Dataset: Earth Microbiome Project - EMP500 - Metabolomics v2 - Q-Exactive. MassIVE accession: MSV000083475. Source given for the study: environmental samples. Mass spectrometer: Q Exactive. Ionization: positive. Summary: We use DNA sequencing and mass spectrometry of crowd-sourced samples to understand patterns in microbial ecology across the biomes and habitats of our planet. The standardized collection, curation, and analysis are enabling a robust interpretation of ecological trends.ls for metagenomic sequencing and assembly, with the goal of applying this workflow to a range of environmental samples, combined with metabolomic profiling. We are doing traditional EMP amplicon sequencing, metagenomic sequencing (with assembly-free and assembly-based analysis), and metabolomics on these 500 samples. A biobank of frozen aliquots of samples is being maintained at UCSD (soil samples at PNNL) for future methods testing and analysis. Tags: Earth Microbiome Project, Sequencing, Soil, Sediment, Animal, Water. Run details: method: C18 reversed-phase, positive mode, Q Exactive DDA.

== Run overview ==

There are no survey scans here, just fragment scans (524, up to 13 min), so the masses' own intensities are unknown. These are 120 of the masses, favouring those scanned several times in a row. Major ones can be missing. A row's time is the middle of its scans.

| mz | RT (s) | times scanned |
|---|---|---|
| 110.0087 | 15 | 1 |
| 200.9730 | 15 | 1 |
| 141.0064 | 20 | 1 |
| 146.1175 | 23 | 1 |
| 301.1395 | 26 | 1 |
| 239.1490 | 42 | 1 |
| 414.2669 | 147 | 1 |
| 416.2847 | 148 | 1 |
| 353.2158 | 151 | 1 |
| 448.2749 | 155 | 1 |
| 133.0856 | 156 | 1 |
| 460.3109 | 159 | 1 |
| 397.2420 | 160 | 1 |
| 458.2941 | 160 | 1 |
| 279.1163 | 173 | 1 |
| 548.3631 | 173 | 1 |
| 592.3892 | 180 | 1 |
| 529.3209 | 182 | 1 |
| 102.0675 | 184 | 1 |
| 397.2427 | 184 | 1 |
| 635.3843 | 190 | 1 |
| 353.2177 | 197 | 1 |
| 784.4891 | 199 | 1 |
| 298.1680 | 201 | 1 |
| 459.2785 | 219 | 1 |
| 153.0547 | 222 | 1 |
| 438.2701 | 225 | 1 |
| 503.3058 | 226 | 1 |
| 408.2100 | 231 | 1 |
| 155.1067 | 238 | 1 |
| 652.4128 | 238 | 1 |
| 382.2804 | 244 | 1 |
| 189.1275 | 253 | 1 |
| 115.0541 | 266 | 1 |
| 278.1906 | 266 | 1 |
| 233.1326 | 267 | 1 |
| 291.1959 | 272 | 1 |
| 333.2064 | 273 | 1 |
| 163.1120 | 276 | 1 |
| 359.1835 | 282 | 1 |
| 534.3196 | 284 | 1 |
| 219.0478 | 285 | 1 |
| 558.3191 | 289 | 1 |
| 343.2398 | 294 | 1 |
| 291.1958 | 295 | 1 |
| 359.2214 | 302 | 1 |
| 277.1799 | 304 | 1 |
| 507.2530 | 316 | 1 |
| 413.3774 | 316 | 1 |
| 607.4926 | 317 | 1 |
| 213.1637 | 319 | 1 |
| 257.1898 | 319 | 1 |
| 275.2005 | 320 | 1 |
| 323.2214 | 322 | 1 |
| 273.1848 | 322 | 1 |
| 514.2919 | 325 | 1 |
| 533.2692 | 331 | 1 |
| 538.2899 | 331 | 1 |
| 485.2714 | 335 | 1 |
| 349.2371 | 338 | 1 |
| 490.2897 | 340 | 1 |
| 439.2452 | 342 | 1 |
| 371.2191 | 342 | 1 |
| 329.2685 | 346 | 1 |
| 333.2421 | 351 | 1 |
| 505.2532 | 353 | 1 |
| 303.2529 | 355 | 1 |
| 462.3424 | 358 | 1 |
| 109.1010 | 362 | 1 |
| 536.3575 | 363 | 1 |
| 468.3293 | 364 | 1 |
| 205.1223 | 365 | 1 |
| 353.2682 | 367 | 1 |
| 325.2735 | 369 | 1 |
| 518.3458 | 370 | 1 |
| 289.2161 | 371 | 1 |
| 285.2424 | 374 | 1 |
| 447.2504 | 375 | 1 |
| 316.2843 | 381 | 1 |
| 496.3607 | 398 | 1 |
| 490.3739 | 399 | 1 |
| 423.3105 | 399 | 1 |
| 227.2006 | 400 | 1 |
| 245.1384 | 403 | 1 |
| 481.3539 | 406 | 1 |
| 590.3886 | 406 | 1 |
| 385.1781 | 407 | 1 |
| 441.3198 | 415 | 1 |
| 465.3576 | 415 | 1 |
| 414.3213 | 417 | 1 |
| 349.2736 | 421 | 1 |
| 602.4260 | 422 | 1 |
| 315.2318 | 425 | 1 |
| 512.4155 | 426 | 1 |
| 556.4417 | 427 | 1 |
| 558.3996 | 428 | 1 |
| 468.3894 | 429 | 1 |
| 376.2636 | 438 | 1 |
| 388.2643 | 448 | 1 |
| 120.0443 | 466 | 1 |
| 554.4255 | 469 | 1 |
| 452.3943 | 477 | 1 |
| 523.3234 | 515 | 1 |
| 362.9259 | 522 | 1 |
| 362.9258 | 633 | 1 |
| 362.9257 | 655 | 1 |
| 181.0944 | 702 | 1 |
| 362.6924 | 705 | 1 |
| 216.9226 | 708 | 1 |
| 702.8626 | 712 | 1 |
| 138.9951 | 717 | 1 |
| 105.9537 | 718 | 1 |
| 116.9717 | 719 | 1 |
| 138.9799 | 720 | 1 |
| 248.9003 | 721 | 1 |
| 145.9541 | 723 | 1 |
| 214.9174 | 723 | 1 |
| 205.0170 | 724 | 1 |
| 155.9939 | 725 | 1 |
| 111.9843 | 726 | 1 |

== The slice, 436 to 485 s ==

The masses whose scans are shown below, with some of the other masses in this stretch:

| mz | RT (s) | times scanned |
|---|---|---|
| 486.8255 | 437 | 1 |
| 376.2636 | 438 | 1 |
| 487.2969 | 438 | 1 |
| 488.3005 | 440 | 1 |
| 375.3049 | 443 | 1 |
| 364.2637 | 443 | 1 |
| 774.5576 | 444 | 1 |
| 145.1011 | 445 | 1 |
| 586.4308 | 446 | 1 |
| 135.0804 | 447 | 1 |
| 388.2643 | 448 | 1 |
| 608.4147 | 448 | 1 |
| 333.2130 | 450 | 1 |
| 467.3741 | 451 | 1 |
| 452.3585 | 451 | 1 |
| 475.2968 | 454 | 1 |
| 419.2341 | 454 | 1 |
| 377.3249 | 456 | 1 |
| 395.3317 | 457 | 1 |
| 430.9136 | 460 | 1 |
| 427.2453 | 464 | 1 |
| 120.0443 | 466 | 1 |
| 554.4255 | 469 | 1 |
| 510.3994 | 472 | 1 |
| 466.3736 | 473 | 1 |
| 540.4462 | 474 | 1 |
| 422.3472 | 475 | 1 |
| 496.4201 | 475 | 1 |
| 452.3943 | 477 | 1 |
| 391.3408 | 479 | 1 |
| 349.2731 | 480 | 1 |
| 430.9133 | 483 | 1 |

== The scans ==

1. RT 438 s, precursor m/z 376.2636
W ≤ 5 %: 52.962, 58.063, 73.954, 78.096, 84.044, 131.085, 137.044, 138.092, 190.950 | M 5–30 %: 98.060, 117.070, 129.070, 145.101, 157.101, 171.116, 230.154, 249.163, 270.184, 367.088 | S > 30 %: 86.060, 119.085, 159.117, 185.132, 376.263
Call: Tentative composition C26H34NO+. Confidence 0.58.
Fragment ions: 84.044 C4H6NO+ | 86.060 C4H8NO+ | 98.060 C5H8NO+ | 117.070 C9H9+ | 119.085 C9H11+ | 129.070 C10H9+ | 131.085 C10H11+ | 138.092 C8H12NO+ | 145.101 C11H13+ | 157.101 C12H13+ | 159.117 C12H15+ | 171.116 C13H15+ | 185.132 C14H17+ | 230.154 C15H20NO+ | 249.163 C19H21+ | 376.263 C26H34NO+ (precursor)

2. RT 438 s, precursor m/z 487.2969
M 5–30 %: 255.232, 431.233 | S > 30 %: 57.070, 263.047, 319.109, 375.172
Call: [M+H]+ of C29H43O4P; best candidate, uncertain: CC(C)(C)c1cc2c(c(C(C)(C)C)c1)OP(=O)(O)Oc1c(cc(C(C)(C)C)cc1C(C)(C)C)C2. Confidence 0.53. Likely class: Organic phosphoric acids and derivatives.
Candidates for C29H43O4P [M+H]+, with the chance of each: CC(C)(C)c1cc2c(c(C(C)(C)C)c1)OP(=O)(O)Oc1c(cc(C(C)(C)C)cc1C(C)(C)C)C2: 53% | CC(C)(C)c1ccc2c(C(C)(C)C)c1Cc1c(C(C)(C)C)ccc(c1C(C)(C)C)OP(=O)(O)O2: 4% | COP1(=O)Oc2c(cc(C(C)(C)C)cc2C(C)(C)C)-c2cc(C(C)(C)C)cc(C(C)(C)C)c2O1: 4% | CC(C)(C)c1cc2c(c(C(C)(C)C)c1)Cc1c(cc(C(C)(C)C)cc1C(C)(C)C)OP(=O)(O)O2: 4% | not listed: 35%
Fragment ions: 57.070 C4H9+ | 263.047 C13H12O4P+ | 319.109 C17H20O4P+ | 375.172 C21H28O4P+ | 431.233 C25H36O4P+

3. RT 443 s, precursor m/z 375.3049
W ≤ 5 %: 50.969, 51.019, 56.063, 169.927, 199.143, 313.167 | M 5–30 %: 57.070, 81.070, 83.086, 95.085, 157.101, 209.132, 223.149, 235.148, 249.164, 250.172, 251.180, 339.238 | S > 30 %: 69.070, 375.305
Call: Composition C28H39+; not identified further. Confidence 1.00.
Fragment ions: 57.070 C4H9+ | 69.070 C5H9+ | 81.070 C6H9+ | 83.086 C6H11+ | 95.085 C7H11+ | 157.101 C12H13+ | 209.132 C16H17+ | 235.148 C18H19+ | 249.164 C19H21+ | 250.172 C19H22+• | 251.180 C19H23+ | 375.305 C28H39+ (precursor)

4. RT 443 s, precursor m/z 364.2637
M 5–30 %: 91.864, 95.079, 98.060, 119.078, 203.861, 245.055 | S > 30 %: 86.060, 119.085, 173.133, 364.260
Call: Composition C25H34NO+; not identified further. Confidence 0.96.
Fragment ions: 86.060 C4H8NO+ | 98.060 C5H8NO+ | 119.085 C9H11+ | 173.133 C13H17+ | 364.260 C25H34NO+ (precursor)

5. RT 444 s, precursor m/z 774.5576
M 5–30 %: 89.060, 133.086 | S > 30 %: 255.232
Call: [M+NH4]+ of C38H76O14; a weak lead is CCCCCCCCCCCCCC(=O)OCCOCCOCCOCCOCCOCCOCCOCCOCCOCCOCCOCCO or something close to it. Confidence 0.70.
Fragment ions: 89.060 C4H9O2+ | 133.086 C6H13O3+ | 255.232 C16H31O2+

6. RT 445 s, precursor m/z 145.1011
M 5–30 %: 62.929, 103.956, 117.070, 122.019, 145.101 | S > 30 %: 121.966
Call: Composition C11H13+; not identified further. A better scan would help confirm this. Some main peaks are unassigned, so the spectrum may be mixed.

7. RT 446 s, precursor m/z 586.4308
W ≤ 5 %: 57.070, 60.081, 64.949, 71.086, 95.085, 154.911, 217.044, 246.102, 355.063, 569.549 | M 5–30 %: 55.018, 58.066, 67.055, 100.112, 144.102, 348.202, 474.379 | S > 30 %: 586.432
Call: Ranked ion formulas (unconfirmed): C32H60NO8+ 0.69. If C32H60NO8+: fragments: 474.379 C26H52NO6+, 348.202 C16H30NO7+, 95.085 C7H11+, 71.086 C5H11+, 67.055 C5H7+, 57.070 C4H9+, 55.018 C3H3O+. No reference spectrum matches.

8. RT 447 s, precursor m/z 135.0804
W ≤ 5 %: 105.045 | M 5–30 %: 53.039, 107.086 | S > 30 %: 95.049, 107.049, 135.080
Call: Composition C9H11O+; not identified further. Confidence 1.00. Likely class: Phenol ethers.
Fragment ions: 53.039 C4H5+ | 95.049 C6H7O+ | 107.049 C7H7O+ | 107.086 C8H11+ | 135.080 C9H11O+ (precursor)

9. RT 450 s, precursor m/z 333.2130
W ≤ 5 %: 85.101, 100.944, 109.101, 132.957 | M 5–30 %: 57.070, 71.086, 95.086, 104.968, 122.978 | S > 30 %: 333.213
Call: Fragments with one fitting formula: 109.101 C8H13+, 95.086 C7H11+, 85.101 C6H13+, 71.086 C5H11+, 57.070 C4H9+. No confident formula. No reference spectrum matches.

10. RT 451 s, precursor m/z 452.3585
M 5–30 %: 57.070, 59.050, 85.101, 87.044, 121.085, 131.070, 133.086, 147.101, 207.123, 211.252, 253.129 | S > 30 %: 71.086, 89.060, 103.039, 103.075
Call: Likely formula C23H46O7 ([M+NH4]+, ion C23H50NO7+). Confidence 0.98. Likely class: Carboxylic acids and derivatives.
Fragment ions: 57.070 C4H9+ | 59.050 C3H7O+ | 71.086 C5H11+ | 85.101 C6H13+ | 87.044 C4H7O2+ | 89.060 C4H9O2+ | 103.039 C4H7O3+ | 103.075 C5H11O2+ | 121.085 C5H13O3+ | 131.070 C6H11O3+ | 133.086 C6H13O3+ | 147.101 C7H15O3+ | 207.123 C9H19O5+ | 253.129 C10H21O7+

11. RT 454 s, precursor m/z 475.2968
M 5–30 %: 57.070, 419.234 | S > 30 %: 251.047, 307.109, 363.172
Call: [M+H]+ of C28H43O4P; best candidate, uncertain: bis(2,4-ditert-butylphenyl) hydrogen phosphate, CC(C)(C)c1ccc(OP(=O)(O)Oc2ccc(C(C)(C)C)cc2C(C)(C)C)c(C(C)(C)C)c1. Confidence 0.59. Likely class: Organic phosphoric acids and derivatives.
Candidates for C28H43O4P [M+H]+, with the chance of each: bis(2,4-ditert-butylphenyl) hydrogen phosphate, CC(C)(C)c1ccc(OP(=O)(O)Oc2ccc(C(C)(C)C)cc2C(C)(C)C)c(C(C)(C)C)c1: 59% | not listed: 41%
Fragment ions: 57.070 C4H9+ | 251.047 C12H12O4P+ | 307.109 C16H20O4P+ | 363.172 C20H28O4P+ | 419.234 C24H36O4P+

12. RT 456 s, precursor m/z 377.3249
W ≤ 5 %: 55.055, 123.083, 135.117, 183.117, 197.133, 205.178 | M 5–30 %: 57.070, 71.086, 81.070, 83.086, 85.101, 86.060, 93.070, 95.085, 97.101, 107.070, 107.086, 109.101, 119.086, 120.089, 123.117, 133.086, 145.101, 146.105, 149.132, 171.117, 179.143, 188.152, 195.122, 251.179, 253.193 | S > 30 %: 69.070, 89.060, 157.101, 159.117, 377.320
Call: Fragments with one fitting formula: 171.117 C13H15+, 159.117 C12H15+, 157.101 C12H13+, 149.132 C11H17+, 145.101 C11H13+, 135.117 C10H15+, 133.086 C6H13O3+, 123.117 C9H15+, 119.086 C9H11+, 109.101 C8H13+, 107.086 C8H11+, 107.070 C4H11O3+, 97.101 C7H13+, 95.085 C7H11+, 93.070 C7H9+, 89.060 C4H9O2+, 86.060 C4H8NO+, 85.101 C6H13+, 83.086 C6H11+, 81.070 C6H9+, 71.086 C5H11+, 69.070 C5H9+, 57.070 C4H9+, 55.055 C4H7+. No confident formula. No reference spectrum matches.

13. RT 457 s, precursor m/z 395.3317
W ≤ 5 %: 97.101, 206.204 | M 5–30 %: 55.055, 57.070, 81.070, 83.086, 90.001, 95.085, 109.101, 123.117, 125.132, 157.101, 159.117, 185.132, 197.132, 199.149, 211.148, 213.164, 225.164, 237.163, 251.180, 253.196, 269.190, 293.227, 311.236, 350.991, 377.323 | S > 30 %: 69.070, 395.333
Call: Likely formula C28H42O ([M+H]+, ion C28H43O+). Confidence 0.76.
Candidates, with the chance of each: CC(C)C(C)C=CC(C)C1CC=C2C3=C(CCC21C)C1(C)CCC(O)CC1=CC3 as [M+H]+: 22% | Cerevisterol, CC(C)C(C)C=CC(C)C1CCC2C3=CC(O)C4(O)CC(O)CCC4(C)C3CCC21C as [M+H-2H2O]+: 14% | not listed: 64%
Fragment ions: 55.055 C4H7+ | 57.070 C4H9+ | 69.070 C5H9+ | 81.070 C6H9+ | 83.086 C6H11+ | 95.085 C7H11+ | 97.101 C7H13+ | 109.101 C8H13+ | 123.117 C9H15+ | 125.132 C9H17+ | 157.101 C12H13+ | 159.117 C12H15+ | 185.132 C14H17+ | 197.132 C15H17+ | 199.149 C15H19+ | 211.148 C16H19+ | 213.164 C16H21+ | 225.164 C17H21+ | 237.163 C18H21+ | 253.196 C19H25+ | 269.190 C19H25O+ | 293.227 C22H29+ | 311.236 C22H31O+ | 395.333 C28H43O+ (precursor)

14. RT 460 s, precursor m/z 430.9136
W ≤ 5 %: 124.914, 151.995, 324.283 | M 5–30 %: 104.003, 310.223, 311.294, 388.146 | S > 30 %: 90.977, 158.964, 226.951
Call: Reads as salt cluster ion. Confidence 0.84.

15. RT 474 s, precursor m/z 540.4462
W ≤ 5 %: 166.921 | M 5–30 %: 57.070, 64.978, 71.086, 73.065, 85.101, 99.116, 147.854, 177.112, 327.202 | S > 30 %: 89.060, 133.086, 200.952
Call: [M+NH4]+ of C28H58O8; a weak lead is CCCCCCCCCCCCCCOCCOCCOCCOCCOCCOCCOCCO or something close to it. Confidence 0.62. Likely class: Organooxygen compounds.
Fragment ions: 57.070 C4H9+ | 71.086 C5H11+ | 73.065 C4H9O+ | 85.101 C6H13+ | 99.116 C7H15+ | 327.202 C14H31O8+

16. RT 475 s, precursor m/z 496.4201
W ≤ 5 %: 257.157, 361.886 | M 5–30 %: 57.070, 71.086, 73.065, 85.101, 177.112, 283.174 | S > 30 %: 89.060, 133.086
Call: [M+NH4]+ of C26H54O7; a weak lead is 3,6,9,12,15,18-Hexaoxadotriacontan-1-ol, CCCCCCCCCCCCCCOCCOCCOCCOCCOCCOCCO or something close to it. Confidence 0.58. Likely class: Organooxygen compounds.
Fragment ions: 57.070 C4H9+ | 71.086 C5H11+ | 73.065 C4H9O+ | 85.101 C6H13+

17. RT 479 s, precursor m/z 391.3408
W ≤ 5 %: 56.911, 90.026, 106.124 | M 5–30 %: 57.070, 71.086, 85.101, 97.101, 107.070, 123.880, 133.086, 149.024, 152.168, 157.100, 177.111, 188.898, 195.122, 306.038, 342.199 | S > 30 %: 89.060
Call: [M+H]+ of C22H46O5; a weak lead is 2-[2-[2-(2-tetradecoxyethoxy)ethoxy]ethoxy]ethanol, CCCCCCCCCCCCCCOCCOCCOCCOCCO or something close to it. Confidence 0.64. Likely class: Organooxygen compounds.
Fragment ions: 57.070 C4H9+ | 71.086 C5H11+ | 85.101 C6H13+ | 97.101 C7H13+ | 107.070 C4H11O3+ | 195.122 C8H19O5+

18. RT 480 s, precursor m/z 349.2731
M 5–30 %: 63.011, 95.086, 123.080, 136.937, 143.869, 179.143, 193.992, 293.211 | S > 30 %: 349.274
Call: Tentative composition C22H37O3+. Confidence 0.83.
Candidates for C22H36O3 [M+H]+, with the chance of each: 12,15-Epoxy-13,14-dimethyleicosa-10,12,14-trienoic acid, CCCCCc1oc(C=CCCCCCCCCC(=O)O)c(C)c1C: 10% | not listed: 90%
Fragment ions: 95.086 C7H11+ | 123.080 C8H11O+ | 179.143 C12H19O+ | 293.211 C18H29O3+ | 349.274 C22H37O3+ (precursor)

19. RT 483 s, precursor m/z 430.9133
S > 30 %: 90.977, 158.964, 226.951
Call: Reads as salt cluster ion. Confidence 0.84.

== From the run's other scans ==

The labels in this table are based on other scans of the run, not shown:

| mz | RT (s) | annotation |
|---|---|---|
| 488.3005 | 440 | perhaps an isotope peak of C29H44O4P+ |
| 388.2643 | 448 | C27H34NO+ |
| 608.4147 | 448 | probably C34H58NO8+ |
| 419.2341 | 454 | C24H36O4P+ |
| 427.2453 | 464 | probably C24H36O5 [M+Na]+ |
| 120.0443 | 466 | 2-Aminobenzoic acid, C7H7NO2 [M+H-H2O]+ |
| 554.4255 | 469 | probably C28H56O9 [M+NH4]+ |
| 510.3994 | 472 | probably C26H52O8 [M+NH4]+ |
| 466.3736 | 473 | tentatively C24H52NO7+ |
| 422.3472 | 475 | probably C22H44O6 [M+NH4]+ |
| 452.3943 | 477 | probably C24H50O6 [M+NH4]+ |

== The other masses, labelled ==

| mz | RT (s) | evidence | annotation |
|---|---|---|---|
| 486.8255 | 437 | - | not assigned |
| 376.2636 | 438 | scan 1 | tentatively C26H34NO+ |
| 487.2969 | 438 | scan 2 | tentatively CC(C)(C)c1cc2c(c(C(C)(C)C)c1)OP(=O)(O)Oc1c(cc(C(C)(C)C)cc1C(C)(C)C)C2, C29H43O4P [M+H]+, usually a lab contaminant |
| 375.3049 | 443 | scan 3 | C28H39+ |
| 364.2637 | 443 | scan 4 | C25H34NO+ |
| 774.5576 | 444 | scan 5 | tentatively CCCCCCCCCCCCCC(=O)OCCOCCOCCOCCOCCOCCOCCOCCOCCOCCOCCOCCO or an isomer, C38H76O14 [M+NH4]+, usually a lab contaminant |
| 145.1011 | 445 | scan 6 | probably C11H13+ (the spectrum may be mixed) |
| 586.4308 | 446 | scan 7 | not assigned |
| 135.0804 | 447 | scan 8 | C9H11O+ |
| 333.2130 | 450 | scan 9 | not assigned |
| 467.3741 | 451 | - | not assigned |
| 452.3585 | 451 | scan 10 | probably C23H46O7 [M+NH4]+ |
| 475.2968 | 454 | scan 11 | tentatively bis(2,4-ditert-butylphenyl) hydrogen phosphate, C28H43O4P [M+H]+, usually a lab contaminant |
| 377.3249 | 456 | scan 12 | not assigned |
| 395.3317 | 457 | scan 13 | probably C28H42O [M+H]+ |
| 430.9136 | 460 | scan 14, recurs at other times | probably a salt cluster ion (perhaps background, or a peak's tail) |
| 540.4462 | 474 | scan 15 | tentatively CCCCCCCCCCCCCCOCCOCCOCCOCCOCCOCCOCCO or an isomer, C28H58O8 [M+NH4]+, usually a lab contaminant |
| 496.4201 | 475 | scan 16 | tentatively 3,6,9,12,15,18-Hexaoxadotriacontan-1-ol or an isomer, C26H54O7 [M+NH4]+, usually a lab contaminant |
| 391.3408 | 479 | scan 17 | tentatively 2-[2-[2-(2-tetradecoxyethoxy)ethoxy]ethoxy]ethanol or an isomer, C22H46O5 [M+H]+, usually a lab contaminant |
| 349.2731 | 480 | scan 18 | tentatively C22H37O3+ |
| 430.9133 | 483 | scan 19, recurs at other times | probably a salt cluster ion (perhaps background, or a peak's tail) |